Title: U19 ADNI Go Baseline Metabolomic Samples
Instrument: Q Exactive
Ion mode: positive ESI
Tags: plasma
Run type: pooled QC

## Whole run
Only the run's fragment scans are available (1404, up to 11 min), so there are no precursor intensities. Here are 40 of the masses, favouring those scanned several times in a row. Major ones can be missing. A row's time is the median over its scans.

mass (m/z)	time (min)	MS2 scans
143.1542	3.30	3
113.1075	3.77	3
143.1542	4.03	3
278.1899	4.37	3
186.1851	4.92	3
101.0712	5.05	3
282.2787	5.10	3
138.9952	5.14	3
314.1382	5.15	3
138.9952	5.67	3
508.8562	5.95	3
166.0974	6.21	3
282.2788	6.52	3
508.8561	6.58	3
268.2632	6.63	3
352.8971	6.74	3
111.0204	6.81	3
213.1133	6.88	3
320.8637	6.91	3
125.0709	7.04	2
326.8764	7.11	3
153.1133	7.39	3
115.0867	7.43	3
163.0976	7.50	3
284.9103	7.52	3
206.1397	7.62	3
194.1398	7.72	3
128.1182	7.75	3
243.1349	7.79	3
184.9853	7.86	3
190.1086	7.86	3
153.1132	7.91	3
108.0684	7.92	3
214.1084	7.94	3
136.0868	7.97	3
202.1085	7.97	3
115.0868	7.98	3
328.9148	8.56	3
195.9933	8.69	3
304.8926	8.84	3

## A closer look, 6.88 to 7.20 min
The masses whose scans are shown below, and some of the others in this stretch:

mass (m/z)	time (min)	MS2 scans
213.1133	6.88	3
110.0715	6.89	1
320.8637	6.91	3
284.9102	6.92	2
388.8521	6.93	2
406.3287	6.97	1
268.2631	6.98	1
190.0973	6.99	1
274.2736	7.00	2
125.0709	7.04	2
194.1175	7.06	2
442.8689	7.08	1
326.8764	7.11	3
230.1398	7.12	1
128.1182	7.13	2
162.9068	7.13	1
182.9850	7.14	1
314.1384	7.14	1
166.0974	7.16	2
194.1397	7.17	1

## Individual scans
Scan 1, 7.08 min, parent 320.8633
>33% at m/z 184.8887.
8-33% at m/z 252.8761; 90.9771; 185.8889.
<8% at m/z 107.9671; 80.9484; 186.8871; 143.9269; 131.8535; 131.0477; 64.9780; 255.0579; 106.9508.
Reads as inorganic or metal-containing ion.

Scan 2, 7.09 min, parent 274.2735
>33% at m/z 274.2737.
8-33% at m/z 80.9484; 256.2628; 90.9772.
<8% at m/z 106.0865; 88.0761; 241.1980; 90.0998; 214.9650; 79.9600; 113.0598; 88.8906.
The ion is C16H36NO2+.

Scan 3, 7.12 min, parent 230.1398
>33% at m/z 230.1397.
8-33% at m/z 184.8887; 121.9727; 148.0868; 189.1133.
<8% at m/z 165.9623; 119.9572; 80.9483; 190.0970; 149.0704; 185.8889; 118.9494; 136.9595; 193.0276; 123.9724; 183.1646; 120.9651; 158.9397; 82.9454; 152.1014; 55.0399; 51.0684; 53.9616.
Best ion formula, uncertain: C12H16N5+. The call may need more than this one scan.

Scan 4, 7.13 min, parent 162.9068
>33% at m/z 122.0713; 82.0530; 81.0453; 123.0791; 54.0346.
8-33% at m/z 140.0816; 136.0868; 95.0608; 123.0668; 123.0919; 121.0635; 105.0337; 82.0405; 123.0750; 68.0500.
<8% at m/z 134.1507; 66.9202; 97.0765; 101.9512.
Unassigned.

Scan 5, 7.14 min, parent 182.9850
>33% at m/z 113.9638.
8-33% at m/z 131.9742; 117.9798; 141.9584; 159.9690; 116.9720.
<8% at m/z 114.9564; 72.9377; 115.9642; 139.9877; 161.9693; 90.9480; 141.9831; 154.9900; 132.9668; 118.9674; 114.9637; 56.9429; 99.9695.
Reads as inorganic or metal-containing ion.

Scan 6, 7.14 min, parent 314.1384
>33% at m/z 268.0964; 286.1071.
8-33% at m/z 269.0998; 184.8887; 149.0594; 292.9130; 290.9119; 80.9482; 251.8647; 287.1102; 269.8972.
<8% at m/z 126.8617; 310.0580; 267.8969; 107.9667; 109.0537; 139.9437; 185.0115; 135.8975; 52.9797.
Likely Coumarin 314, CCOC(=O)c1cc2cc3c4c(c2oc1=O)CCCN4CCC3 (C18H19NO4, [M+H]+). Class: Coumarins and derivatives. This scan alone may not settle the call.
Peaks: 286.1071: C16H16NO4+ (loss of C2H4); 268.0964: C16H14NO3+ (loss of C2H6O); 149.0594: C9H9O2+ (loss of C9H11NO2)
Ranked candidates for C18H19NO4 [M+H]+: Coumarin 314, CCOC(=O)c1cc2cc3c4c(c2oc1=O)CCCN4CCC3, p=89%; something else, p=11%

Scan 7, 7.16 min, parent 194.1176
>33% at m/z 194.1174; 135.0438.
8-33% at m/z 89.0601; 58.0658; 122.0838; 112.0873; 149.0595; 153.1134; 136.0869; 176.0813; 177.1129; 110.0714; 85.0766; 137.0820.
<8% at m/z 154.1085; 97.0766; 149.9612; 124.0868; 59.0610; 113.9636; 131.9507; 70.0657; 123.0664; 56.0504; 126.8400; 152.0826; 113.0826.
Likely formula C11H15NO2 ([M+H]+, ion C11H16NO2+).

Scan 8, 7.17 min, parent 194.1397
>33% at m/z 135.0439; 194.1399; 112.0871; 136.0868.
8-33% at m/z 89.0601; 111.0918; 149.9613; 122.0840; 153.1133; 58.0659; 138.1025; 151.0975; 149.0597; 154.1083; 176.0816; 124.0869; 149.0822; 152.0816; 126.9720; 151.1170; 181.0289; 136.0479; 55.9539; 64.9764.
Likely formula C9H15N5 ([M+H]+, ion C9H16N5+). This scan alone may not settle the call.
Peaks: 194.1399: C9H16N5+ precursor; 154.1083: C6H12N5+ (loss of C3H4); 153.1133: C7H13N4+ (loss of C2H3N); 151.0975: C7H11N4+ (loss of C2H5N); 149.0822: C7H9N4+ (loss of C2H7N); 138.1025: C7H12N3+ (loss of C2H4N2); 136.0868: C7H10N3+ (loss of C2H6N2); 124.0869: C6H10N3+ (loss of C3H6N2); 122.0840: C7H10N2+•; 112.0871: C5H10N3+ (loss of C4H6N2); 111.0918: C6H11N2+ (loss of C3H5N3); 58.0659: C3H8N+ (loss of C6H8N4)

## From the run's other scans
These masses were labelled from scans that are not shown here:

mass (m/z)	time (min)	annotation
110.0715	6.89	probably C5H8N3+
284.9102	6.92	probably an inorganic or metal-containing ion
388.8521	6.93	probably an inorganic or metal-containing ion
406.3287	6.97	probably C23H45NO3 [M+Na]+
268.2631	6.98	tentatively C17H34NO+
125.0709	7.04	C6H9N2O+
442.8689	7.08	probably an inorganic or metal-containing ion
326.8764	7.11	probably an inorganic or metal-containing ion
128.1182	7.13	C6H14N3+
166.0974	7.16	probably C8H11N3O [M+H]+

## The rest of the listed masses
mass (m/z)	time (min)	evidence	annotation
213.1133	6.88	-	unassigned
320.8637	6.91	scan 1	probably an inorganic or metal-containing ion
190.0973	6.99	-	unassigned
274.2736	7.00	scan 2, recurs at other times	probably C16H36NO2+ (perhaps background, or a peak's tail)
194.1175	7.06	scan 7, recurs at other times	probably C11H15NO2 [M+H]+ (perhaps background, or a peak's tail)
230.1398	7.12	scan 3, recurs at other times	tentatively C12H16N5+ (perhaps background, or a peak's tail)
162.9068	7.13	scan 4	unassigned
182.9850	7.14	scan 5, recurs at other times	probably an inorganic or metal-containing ion (perhaps background, or a peak's tail)
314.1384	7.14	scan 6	likely Coumarin 314, C18H19NO4 [M+H]+, usually a lab contaminant
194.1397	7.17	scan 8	probably C9H15N5 [M+H]+